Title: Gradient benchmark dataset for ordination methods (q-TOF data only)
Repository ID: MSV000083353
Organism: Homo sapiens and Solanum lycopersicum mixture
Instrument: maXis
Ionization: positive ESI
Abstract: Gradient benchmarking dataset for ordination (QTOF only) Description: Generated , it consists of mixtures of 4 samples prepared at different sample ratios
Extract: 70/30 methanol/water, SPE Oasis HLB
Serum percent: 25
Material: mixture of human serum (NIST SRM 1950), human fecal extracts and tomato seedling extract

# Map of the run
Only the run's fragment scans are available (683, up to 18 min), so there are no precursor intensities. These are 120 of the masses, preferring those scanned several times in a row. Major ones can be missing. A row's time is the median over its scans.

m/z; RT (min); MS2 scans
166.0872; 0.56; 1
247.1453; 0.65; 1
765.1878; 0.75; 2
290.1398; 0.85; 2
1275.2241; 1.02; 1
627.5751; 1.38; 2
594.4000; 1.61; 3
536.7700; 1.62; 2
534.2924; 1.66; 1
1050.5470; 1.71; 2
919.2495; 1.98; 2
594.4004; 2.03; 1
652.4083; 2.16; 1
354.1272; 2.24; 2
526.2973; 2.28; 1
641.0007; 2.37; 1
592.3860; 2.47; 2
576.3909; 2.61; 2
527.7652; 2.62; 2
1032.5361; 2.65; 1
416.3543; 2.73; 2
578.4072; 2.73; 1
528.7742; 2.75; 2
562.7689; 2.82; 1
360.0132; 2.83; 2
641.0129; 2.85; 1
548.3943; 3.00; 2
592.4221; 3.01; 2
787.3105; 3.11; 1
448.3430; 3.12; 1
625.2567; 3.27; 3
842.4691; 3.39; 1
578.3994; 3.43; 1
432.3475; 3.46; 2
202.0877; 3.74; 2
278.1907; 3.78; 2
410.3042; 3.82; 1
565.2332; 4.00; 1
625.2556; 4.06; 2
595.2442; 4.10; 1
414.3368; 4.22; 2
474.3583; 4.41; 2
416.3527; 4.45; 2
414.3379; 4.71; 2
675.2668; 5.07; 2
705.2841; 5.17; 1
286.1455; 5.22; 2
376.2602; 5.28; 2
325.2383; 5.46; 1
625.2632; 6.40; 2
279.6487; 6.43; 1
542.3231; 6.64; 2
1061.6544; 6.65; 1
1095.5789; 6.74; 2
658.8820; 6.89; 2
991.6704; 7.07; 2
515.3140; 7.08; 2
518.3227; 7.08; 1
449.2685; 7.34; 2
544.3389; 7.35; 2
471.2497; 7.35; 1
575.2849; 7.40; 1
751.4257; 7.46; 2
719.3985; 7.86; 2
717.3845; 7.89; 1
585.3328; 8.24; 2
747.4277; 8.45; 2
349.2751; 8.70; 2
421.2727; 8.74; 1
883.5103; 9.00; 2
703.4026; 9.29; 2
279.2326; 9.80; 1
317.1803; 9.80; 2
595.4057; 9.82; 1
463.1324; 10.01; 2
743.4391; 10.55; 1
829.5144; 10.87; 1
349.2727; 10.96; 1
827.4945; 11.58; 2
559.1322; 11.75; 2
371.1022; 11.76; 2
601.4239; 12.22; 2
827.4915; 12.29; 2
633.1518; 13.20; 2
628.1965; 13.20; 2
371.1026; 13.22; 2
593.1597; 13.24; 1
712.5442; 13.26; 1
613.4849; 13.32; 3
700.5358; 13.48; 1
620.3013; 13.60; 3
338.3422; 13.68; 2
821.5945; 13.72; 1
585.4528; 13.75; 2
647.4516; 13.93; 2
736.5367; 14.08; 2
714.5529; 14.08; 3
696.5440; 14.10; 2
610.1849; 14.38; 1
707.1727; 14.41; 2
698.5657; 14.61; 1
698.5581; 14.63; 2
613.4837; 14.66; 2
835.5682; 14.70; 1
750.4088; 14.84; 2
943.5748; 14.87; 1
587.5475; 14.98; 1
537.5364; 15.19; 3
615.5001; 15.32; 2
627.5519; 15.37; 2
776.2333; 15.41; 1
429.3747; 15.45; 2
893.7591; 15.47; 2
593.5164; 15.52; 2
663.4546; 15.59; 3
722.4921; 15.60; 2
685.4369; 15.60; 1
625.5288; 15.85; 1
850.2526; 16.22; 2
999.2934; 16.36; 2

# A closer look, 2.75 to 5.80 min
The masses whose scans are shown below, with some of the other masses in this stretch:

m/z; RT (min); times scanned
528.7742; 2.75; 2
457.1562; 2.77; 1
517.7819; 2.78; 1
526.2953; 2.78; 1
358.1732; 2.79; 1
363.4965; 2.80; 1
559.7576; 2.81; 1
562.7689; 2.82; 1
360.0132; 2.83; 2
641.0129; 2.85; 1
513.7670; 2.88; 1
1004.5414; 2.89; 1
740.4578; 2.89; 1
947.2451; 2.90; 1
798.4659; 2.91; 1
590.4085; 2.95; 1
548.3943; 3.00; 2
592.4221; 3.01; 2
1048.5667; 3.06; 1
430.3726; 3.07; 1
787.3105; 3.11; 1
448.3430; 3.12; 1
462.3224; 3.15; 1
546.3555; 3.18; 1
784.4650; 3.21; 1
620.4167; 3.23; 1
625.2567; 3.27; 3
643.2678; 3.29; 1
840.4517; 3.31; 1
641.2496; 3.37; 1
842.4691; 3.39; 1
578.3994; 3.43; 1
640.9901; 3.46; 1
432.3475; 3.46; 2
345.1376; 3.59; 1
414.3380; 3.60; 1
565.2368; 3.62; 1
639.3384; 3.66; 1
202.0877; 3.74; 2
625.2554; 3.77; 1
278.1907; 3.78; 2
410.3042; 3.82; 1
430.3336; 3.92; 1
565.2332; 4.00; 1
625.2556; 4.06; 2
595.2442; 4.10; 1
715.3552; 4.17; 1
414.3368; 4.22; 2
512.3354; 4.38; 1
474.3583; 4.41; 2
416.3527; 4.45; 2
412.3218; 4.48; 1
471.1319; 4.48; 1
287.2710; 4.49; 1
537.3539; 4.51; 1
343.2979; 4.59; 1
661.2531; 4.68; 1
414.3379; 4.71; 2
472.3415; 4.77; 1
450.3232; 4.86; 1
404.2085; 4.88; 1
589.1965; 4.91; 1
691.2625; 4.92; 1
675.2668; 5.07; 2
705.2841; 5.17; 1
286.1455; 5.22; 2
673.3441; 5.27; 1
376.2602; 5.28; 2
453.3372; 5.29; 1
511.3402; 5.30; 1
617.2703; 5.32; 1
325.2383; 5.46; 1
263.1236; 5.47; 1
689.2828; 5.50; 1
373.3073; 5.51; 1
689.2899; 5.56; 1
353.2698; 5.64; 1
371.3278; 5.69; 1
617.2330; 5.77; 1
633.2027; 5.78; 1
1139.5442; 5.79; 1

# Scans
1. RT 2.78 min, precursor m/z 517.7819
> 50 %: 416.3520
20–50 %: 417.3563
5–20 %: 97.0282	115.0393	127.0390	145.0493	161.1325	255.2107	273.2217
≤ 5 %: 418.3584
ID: Fragments with one fitting formula: 161.1325 C12H17+, 115.0393 C5H7O3+. No formula scored well. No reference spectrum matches.

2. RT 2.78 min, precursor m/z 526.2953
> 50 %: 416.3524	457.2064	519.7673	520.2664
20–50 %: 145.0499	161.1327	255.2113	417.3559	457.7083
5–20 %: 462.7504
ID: Fragments with one fitting formula: 161.1327 C12H17+. No formula scored well. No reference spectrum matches.

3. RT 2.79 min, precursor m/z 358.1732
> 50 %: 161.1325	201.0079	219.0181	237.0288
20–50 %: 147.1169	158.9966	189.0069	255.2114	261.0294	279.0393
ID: Probably not a sample metabolite as such: calcium adduct ion, CaC10H30N4O7+. Estimated probability 0.55.

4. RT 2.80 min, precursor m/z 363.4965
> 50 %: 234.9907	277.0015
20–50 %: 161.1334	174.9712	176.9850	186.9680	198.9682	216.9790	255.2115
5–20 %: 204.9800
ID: Fragments with one fitting formula: 161.1334 C12H17+. No formula scored well. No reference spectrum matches.

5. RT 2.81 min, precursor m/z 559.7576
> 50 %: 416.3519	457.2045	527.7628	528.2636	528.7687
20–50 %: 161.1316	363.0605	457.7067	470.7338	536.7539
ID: No formula scored well. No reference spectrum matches.

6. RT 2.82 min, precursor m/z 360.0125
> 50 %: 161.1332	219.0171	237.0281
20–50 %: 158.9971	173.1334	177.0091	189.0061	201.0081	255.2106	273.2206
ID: Reads as metal adduct ion. Estimated probability 0.51.

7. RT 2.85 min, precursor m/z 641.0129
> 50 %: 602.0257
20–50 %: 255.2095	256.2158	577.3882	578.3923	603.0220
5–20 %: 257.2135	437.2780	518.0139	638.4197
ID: No formula scored well. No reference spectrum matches.

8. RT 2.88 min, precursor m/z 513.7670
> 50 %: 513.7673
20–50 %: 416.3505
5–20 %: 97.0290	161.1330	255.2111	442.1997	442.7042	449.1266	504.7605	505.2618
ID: Fragments with one fitting formula: 161.1330 C12H17+, 97.0290 C5H5O2+. No formula scored well. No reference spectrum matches.

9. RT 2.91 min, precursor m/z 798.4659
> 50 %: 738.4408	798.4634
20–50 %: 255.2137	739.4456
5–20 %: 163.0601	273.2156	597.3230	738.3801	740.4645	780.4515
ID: Tentative composition C40H65N5NaO10+. This scan alone may not settle the call. Estimated probability 0.78.
Fragment ions:
- m/z 738.4408 C38H61N5NaO8+
- m/z 740.4645 C40H62N5O8+
- m/z 780.4515 C40H63N5NaO9+
- m/z 798.4634 C40H65N5NaO10+ precursor

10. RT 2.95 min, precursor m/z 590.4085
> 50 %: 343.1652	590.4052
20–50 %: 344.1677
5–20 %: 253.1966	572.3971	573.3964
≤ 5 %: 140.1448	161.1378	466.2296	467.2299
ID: Tentative composition C34H56NO7+. This scan alone may not settle the call. Estimated probability 0.64.
Fragment ions:
- m/z 253.1966 C19H25+
- m/z 343.1652 C16H25NO7+•
- m/z 572.3971 C34H54NO6+
- m/z 590.4052 C34H56NO7+ precursor

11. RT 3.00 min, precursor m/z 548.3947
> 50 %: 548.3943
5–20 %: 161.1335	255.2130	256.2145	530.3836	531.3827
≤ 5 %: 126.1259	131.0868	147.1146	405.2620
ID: Tentative composition C32H54NO6+. This scan alone may not settle the call.

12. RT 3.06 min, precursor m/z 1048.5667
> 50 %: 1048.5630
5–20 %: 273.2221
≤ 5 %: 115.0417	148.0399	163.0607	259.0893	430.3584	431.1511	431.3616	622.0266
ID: C51H86NO21+; most likely C51H85NO21 as [M+H]+. No structure assigned. Estimated probability 0.74. Likely class: Steroids and steroid derivatives. This scan alone may not settle the call.
Fragment ions:
- m/z 115.0417 C8H5N+•
- m/z 148.0399 C8H6NO2+
- m/z 163.0607 C6H11O5+
- m/z 273.2221 C19H29O+
- m/z 430.3584 C32H46+•
- m/z 431.1511 C26H23O6+
- m/z 1048.5630 C51H86NO21+ precursor

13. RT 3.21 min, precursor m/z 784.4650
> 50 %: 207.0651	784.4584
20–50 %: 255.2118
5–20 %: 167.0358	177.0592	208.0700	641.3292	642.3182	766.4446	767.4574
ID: The ion is C44H66NO11+. Estimated probability 0.90. Likely class: Steroids and steroid derivatives. This scan alone may not settle the call.
Fragment ions:
- m/z 207.0651 C11H11O4+
- m/z 255.2118 C19H27+
- m/z 641.3292 C36H49O10+
- m/z 784.4584 C44H66NO11+ precursor

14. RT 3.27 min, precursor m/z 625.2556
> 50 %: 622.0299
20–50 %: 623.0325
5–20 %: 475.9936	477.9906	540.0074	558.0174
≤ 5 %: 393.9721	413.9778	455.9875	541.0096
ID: Tentative composition C36H37N2O8+. Some main peaks are unassigned, so the spectrum may be mixed.

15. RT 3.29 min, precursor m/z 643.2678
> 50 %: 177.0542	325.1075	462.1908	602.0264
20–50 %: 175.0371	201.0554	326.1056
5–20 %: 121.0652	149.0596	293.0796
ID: Tentative composition C36H39N2O9+. Estimated probability 0.59.
Fragment ions:
- m/z 121.0652 C8H9O+
- m/z 149.0596 C9H9O2+
- m/z 177.0542 C10H9O3+
- m/z 201.0554 C12H9O3+
- m/z 293.0796 C18H13O4+
- m/z 325.1075 C19H17O5+
- m/z 326.1056 C21H14N2O2+•
- m/z 462.1908 C27H28NO6+
Candidates for C36H38N2O9 [M+H]+, with the chance of each:
- Cannabisin E, COc1cc(C(O)C(Oc2ccc(C=CC(=O)NCCc3ccc(O)cc3)cc2OC)C(=O)NCCc2ccc(O)cc2)ccc1O (0.39)
- COc1cc(C=CC(=O)NCCc2ccc(O)cc2)cc(OC(C(=O)NCCc2ccc(O)cc2)C(O)c2ccc(O)c(OC)c2)c1 (0.08)
- other (0.53)

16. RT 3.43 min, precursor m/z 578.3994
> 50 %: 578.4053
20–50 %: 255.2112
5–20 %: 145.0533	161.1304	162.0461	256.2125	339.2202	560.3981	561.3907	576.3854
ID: No formula scored well. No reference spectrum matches.

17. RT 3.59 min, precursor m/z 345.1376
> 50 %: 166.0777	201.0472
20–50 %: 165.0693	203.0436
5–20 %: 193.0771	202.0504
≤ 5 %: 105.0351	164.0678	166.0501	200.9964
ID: [M+H]+ of C19H21ClN2O2, probably De(carboxymethoxy) cetirizine acetic acid, O=C(O)CN1CCN(C(c2ccccc2)c2ccc(Cl)cc2)CC1. Estimated probability 0.77. Likely class: Benzene and substituted derivatives.
Fragment ions:
- m/z 165.0693 C13H9+
- m/z 166.0777 C13H10+•
- m/z 201.0472 C13H10Cl+ (piece *C(c1ccccc1)c1ccc(Cl)cc1)
Candidates for C19H21ClN2O2 [M+H]+, with the chance of each:
- De(carboxymethoxy) cetirizine acetic acid, O=C(O)CN1CCN(C(c2ccccc2)c2ccc(Cl)cc2)CC1 (0.77)
- other (0.23)

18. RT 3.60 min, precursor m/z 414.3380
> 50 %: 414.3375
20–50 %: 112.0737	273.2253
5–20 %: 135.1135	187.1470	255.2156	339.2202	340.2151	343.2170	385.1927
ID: Tentative composition C27H44NO2+.

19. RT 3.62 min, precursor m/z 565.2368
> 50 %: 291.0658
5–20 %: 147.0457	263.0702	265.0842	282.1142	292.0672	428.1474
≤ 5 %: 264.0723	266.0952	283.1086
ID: Tentatively O=C(C=Cc1ccc2c(c1)C(C(=O)NCCc1ccc(O)cc1)C(c1ccc(O)cc1)O2)NCCc1ccc(O)cc1 or a related isomer (C34H32N2O6, [M+H]+). Estimated probability 0.52.
Fragment ions:
- m/z 263.0702 C17H11O3+
- m/z 266.0952 C20H12N+
- m/z 282.1142 C17H16NO3+
- m/z 283.1086 C16H15N2O3+
- m/z 291.0658 C18H11O4+
- m/z 428.1474 C26H22NO5+
Candidates for C34H32N2O6 [M+H]+, with the chance of each:
- O=C(C=Cc1ccc2c(c1)C(C(=O)NCCc1ccc(O)cc1)C(c1ccc(O)cc1)O2)NCCc1ccc(O)cc1 (0.40)
- other (0.60)

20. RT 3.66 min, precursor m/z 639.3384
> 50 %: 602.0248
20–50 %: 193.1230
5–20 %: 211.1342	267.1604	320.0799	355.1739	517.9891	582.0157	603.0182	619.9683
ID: Tentative composition C34H47N4O8+. This scan alone may not settle the call. Some main peaks are unassigned, so the spectrum may be mixed.

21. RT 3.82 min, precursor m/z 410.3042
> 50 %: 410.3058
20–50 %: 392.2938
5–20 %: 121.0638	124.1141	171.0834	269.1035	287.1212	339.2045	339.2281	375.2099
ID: Tentative composition C27H40NO2+. This scan alone may not settle the call.

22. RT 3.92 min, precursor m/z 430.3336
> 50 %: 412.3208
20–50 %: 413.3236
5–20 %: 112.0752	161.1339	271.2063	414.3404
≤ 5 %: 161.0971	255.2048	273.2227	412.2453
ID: C27H44NO3+; most likely C27H43NO3 as [M+H]+. No structure assigned. This scan alone may not settle the call. Estimated probability 0.77.
Fragment ions:
- m/z 112.0752 C6H10NO+
- m/z 271.2063 C19H27O+
- m/z 273.2227 C19H29O+
- m/z 412.3208 C27H42NO2+

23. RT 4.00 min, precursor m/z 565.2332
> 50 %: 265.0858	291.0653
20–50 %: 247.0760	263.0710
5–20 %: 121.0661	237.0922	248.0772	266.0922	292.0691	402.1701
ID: Tentatively O=C(C=Cc1ccc2c(c1)C(C(=O)NCCc1ccc(O)cc1)C(c1ccc(O)cc1)O2)NCCc1ccc(O)cc1 or a related isomer (C34H32N2O6, [M+H]+). Estimated probability 0.53. Likely class: 2-arylbenzofuran flavonoids.
Fragment ions:
- m/z 237.0922 C16H13O2+
- m/z 247.0760 C17H11O2+
- m/z 263.0710 C17H11O3+
- m/z 265.0858 C17H13O3+
- m/z 291.0653 C18H11O4+
- m/z 402.1701 C25H24NO4+
Candidates for C34H32N2O6 [M+H]+, with the chance of each:
- O=C(C=Cc1ccc2c(c1)C(C(=O)NCCc1ccc(O)cc1)C(c1ccc(O)cc1)O2)NCCc1ccc(O)cc1 (0.45)
- other (0.55)

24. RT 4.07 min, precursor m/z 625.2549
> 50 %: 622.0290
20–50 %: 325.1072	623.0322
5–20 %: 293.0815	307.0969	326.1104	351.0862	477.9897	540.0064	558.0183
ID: The ion is C36H37N2O8+. Some main peaks are unassigned, so the spectrum may be mixed.

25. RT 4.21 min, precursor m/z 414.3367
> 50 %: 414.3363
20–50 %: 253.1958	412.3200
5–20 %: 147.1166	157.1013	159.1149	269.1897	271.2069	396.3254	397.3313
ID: Tentatively Solasodine, CC1CCC2(NC1)OC1CC3C4CC=C5CC(O)CCC5(C)C4CCC3(C)C1C2C (C27H43NO2, [M+H]+). Estimated probability 0.65. Likely class: Steroids and steroid derivatives.
Fragment ions:
- m/z 147.1166 C11H15+
- m/z 157.1013 C12H13+
- m/z 253.1958 C19H25+
- m/z 269.1897 C19H25O+
- m/z 271.2069 C19H27O+
- m/z 396.3254 C27H42NO+
- m/z 414.3363 C27H44NO2+ precursor
Candidates for C27H43NO2 [M+H]+, with the chance of each:
- Solasodine, CC1CCC2(NC1)OC1CC3C4CC=C5CC(O)CCC5(C)C4CCC3(C)C1C2C (0.65)
- CC1=C(CCC(C)CN)OC2CC3C4CC=C5CC(O)CCC5(C)C4CCC3(C)C12 (0.08)
- CC1CCNC2(C1)OC1CC3C4CC=C5CC(O)CCC5(C)C4CCC3(C)C1C2C (0.05)
- CC1CCC2(NC1)OC1CC3C4CCC5CCC=C(O)C5(C)C4CCC3(C)C1C2C (0.04)
- other (0.18)

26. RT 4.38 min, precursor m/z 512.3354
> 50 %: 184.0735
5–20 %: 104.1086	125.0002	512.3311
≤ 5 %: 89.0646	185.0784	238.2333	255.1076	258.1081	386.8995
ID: C24H51NO8P+; most likely C24H50NO8P as [M+H]+. No structure assigned. Estimated probability 0.92. Likely class: Glycerophospholipids. This scan alone may not settle the call.
Fragment ions:
- m/z 125.0002 C2H6O4P+
- m/z 184.0735 C5H15NO4P+
- m/z 512.3311 C24H51NO8P+ precursor

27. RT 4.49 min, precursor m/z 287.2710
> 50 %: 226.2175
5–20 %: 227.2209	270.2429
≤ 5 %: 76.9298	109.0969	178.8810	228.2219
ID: Losses from the precursor: NH3 to 270.2429. Tentative formulas, best first: C16H35N2O2+ 0.66. The first would be C16H34N2O2 as [M+H]+. Under C16H35N2O2+: assigned ions: 270.2429 C16H32NO2+, 226.2175 C14H28NO+. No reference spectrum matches.

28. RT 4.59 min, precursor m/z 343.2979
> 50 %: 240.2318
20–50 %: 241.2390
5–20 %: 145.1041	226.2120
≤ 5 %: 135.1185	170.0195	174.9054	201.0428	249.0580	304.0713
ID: The ion is C19H39N2O3+. Estimated probability 0.98. Likely class: Carboxylic acids and derivatives. This scan alone may not settle the call.
Fragment ions:
- m/z 240.2318 C15H30NO+

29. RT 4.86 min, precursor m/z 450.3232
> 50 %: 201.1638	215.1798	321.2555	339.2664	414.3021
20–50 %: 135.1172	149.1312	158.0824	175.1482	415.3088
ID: Tentatively Glycoursodeoxycholic acid, CC(CCC(=O)NCC(=O)O)C1CCC2C3C(O)CC4CC(O)CCC4(C)C3CCC12C (C26H43NO5, [M+H]+). Estimated probability 0.67. Likely class: Steroids and steroid derivatives.
Fragment ions:
- m/z 135.1172 C10H15+
- m/z 158.0824 C7H12NO3+
- m/z 175.1482 C13H19+
- m/z 201.1638 C15H21+
- m/z 215.1798 C16H23+
- m/z 339.2664 C24H35O+
- m/z 414.3021 C26H40NO3+
- m/z 415.3088 C26H41NO3+•
Candidates for C26H43NO5 [M+H]+, with the chance of each:
- Glycoursodeoxycholic acid, CC(CCC(=O)NCC(=O)O)C1CCC2C3C(O)CC4CC(O)CCC4(C)C3CCC12C (0.67)
- glycodeoxycholic acid, CC(CCC(=O)NCC(=O)O)C1CCC2C3CCC4CC(O)CCC4(C)C3CC(O)C12C (0.03)
- other (0.30)

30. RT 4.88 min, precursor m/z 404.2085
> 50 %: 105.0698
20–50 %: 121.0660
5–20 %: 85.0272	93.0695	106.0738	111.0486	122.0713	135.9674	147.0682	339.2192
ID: C22H30NO6+; most likely C22H26O6 as [M+NH4]+. No structure assigned. This scan alone may not settle the call. Estimated probability 0.86.
Fragment ions:
- m/z 93.0695 C7H9+
- m/z 105.0698 C8H9+
Candidates for C22H26O6 [M+NH4]+, with the chance of each:
- Cc1ccc(C2OC3COC(c4ccc(C)cc4)OC3C(C(O)CO)O2)cc1 (0.28)
- Cc1ccc(C2OCC(C3OC(c4ccc(C)cc4)OC3C(O)CO)O2)cc1 (0.09)
- Cc1ccc(C2OCC(C(O)C(O)C3COC(c4ccc(C)cc4)O3)O2)cc1 (0.08)
- Cc1ccc(COC2OC3COC(c4ccc(C)cc4)OC3C(O)C2O)cc1 (0.06)
- CC1(c2ccccc2)OC2COC(C)(c3ccccc3)OC2C(C(O)CO)O1 (0.04)
- other (0.45)

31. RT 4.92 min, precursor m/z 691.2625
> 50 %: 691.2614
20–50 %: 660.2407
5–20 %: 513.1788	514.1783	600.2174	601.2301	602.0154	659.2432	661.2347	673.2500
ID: Tentative composition C32H44NaO15+. This scan alone may not settle the call.

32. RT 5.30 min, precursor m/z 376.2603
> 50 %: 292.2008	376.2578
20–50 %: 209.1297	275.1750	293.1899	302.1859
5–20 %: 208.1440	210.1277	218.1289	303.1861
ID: Tentatively CC(C)(C)C(=O)Nc1cc(NC(=O)C(C)(C)C)cc(NC(=O)C(C)(C)C)c1 or a related isomer (C21H33N3O3, [M+H]+). Estimated probability 0.52. Likely class: Benzene and substituted derivatives.
Fragment ions:
- m/z 208.1440 C11H18N3O+
- m/z 209.1297 C11H17N2O2+
- m/z 218.1289 C12H16N3O+
- m/z 275.1750 C16H23N2O2+
- m/z 292.2008 C16H26N3O2+
- m/z 302.1859 C17H24N3O2+
- m/z 376.2578 C21H34N3O3+ precursor
Candidates for C21H33N3O3 [M+H]+, with the chance of each:
- CC(C)(C)C(=O)Nc1cc(NC(=O)C(C)(C)C)cc(NC(=O)C(C)(C)C)c1 (0.40)
- other (0.60)

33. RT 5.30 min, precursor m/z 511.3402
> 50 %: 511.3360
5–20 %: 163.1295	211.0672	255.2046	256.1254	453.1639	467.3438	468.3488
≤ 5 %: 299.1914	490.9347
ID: Tentative composition C30H48NaO5+. This scan alone may not settle the call.

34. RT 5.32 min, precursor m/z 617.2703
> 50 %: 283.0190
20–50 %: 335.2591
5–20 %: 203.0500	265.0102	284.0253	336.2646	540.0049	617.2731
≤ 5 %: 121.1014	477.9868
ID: C27H47NaO12P+; most likely C27H47O12P as [M+Na]+. No structure assigned. Estimated probability 0.92. Likely class: Glycerophospholipids.
Fragment ions:
- m/z 121.1014 C9H13+
- m/z 283.0190 C6H13NaO9P+
- m/z 335.2591 C21H35O3+
- m/z 617.2731 C27H47NaO12P+ precursor

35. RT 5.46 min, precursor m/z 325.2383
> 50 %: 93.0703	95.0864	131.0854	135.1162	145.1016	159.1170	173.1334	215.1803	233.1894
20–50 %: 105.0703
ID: Likely the lipid MG 16:3 (C19H32O4, [M+H]+). Estimated probability 0.83.
Fragment ions:
- m/z 93.0703 C7H9+
- m/z 95.0864 C7H11+
- m/z 105.0703 C8H9+
- m/z 131.0854 C10H11+
- m/z 135.1162 C10H15+
- m/z 145.1016 C11H13+
- m/z 159.1170 C12H15+
- m/z 173.1334 C13H17+
- m/z 215.1803 C16H23+
- m/z 233.1894 C16H25O+

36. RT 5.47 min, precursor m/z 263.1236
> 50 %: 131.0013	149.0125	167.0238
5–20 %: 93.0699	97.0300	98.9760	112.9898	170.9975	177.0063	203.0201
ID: Fragments with one fitting formula: 93.0699 C7H9+. No formula scored well. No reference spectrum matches.

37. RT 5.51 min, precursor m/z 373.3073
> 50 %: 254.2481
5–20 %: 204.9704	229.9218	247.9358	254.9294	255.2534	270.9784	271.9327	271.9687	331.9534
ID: C20H41N2O4+; most likely C20H40N2O4 as [M+H]+. No structure assigned. Estimated probability 0.74. Likely class: Carboxylic acids and derivatives.
Fragment ions:
- m/z 254.2481 C16H32NO+
Candidates for C20H40N2O4 [M+H]+, with the chance of each:
- CCCCCCCCCCCCCC(=O)NCCN(CCO)CC(=O)O (0.39)
- other (0.61)

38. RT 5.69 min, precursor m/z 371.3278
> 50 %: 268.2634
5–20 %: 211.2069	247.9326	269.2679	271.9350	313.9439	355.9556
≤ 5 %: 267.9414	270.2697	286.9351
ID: The ion is C21H43N2O3+. This scan alone may not settle the call. Estimated probability 0.97.
Fragment ions:
- m/z 211.2069 C14H27O+
- m/z 268.2634 C17H34NO+

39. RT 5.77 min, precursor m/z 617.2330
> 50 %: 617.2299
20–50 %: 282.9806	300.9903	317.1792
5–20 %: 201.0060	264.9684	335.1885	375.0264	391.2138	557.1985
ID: Tentative formulas, best first: C23H42N2O15P+ 0.09. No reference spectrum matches.

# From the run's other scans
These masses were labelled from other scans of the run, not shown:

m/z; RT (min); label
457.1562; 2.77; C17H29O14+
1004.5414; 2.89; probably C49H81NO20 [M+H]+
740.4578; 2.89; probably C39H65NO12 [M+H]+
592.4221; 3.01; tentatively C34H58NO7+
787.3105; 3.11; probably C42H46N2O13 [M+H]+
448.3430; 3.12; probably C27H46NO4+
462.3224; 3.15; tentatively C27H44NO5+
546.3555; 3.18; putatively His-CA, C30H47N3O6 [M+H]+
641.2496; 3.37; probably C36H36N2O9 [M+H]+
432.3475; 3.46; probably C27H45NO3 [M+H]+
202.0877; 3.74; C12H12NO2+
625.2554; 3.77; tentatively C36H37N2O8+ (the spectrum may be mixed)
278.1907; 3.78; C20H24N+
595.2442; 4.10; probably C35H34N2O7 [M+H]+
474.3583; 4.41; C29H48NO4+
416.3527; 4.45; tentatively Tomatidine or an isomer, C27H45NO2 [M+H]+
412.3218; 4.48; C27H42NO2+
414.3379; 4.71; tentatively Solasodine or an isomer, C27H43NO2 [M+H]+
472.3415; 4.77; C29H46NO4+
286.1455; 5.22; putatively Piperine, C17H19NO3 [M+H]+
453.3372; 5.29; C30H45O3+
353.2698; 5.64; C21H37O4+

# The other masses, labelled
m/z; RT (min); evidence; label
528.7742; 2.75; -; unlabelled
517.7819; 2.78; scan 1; unlabelled
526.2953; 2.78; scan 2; unlabelled
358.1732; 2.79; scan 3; probably a calcium adduct ion
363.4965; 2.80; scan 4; unlabelled
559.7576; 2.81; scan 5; unlabelled
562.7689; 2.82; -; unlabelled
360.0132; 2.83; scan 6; probably a metal adduct ion
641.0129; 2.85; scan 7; unlabelled
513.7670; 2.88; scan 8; unlabelled
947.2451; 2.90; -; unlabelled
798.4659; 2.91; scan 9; tentatively C40H65N5NaO10+
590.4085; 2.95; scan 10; tentatively C34H56NO7+
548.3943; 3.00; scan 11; tentatively C32H54NO6+
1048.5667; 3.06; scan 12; probably C51H85NO21 [M+H]+
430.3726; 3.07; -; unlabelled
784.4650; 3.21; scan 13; probably C44H66NO11+
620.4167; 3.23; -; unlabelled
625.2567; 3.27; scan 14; tentatively C36H37N2O8+ (the spectrum may be mixed)
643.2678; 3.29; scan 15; tentatively C36H39N2O9+
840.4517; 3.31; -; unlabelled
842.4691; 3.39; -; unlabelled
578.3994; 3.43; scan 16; unlabelled
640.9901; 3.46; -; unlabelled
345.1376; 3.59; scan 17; likely De(carboxymethoxy) cetirizine acetic acid, C19H21ClN2O2 [M+H]+
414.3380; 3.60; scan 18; tentatively C27H44NO2+
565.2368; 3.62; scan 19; tentatively O=C(C=Cc1ccc2c(c1)C(C(=O)NCCc1ccc(O)cc1)C(c1ccc(O)cc1)O2)NCCc1ccc(O)cc1 or an isomer, C34H32N2O6 [M+H]+
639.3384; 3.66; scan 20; tentatively C34H47N4O8+ (the spectrum may be mixed)
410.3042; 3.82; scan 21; tentatively C27H40NO2+
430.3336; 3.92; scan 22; probably C27H43NO3 [M+H]+
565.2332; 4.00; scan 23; tentatively O=C(C=Cc1ccc2c(c1)C(C(=O)NCCc1ccc(O)cc1)C(c1ccc(O)cc1)O2)NCCc1ccc(O)cc1 or an isomer, C34H32N2O6 [M+H]+
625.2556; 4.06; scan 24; probably C36H37N2O8+ (the spectrum may be mixed)
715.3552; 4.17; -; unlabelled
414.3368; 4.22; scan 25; tentatively Solasodine, C27H43NO2 [M+H]+
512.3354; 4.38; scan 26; probably C24H50NO8P [M+H]+
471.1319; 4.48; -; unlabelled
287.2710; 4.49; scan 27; unlabelled
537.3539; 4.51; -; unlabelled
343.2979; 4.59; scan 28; probably C19H39N2O3+
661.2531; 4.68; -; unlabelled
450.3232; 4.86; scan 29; tentatively Glycoursodeoxycholic acid, C26H43NO5 [M+H]+
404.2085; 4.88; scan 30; probably C22H26O6 [M+NH4]+
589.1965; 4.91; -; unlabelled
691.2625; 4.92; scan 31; tentatively C32H44NaO15+
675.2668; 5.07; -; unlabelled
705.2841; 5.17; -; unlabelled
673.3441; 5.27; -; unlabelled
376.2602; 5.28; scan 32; tentatively CC(C)(C)C(=O)Nc1cc(NC(=O)C(C)(C)C)cc(NC(=O)C(C)(C)C)c1 or an isomer, C21H33N3O3 [M+H]+, usually a lab contaminant
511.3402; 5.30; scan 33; tentatively C30H48NaO5+
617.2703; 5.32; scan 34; probably C27H47O12P [M+Na]+
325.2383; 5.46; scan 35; likely MG 16:3, C19H32O4 [M+H]+
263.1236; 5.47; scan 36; unlabelled
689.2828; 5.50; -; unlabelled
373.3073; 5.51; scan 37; probably C20H40N2O4 [M+H]+
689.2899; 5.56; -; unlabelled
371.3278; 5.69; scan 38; probably C21H43N2O3+
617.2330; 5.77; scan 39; unlabelled
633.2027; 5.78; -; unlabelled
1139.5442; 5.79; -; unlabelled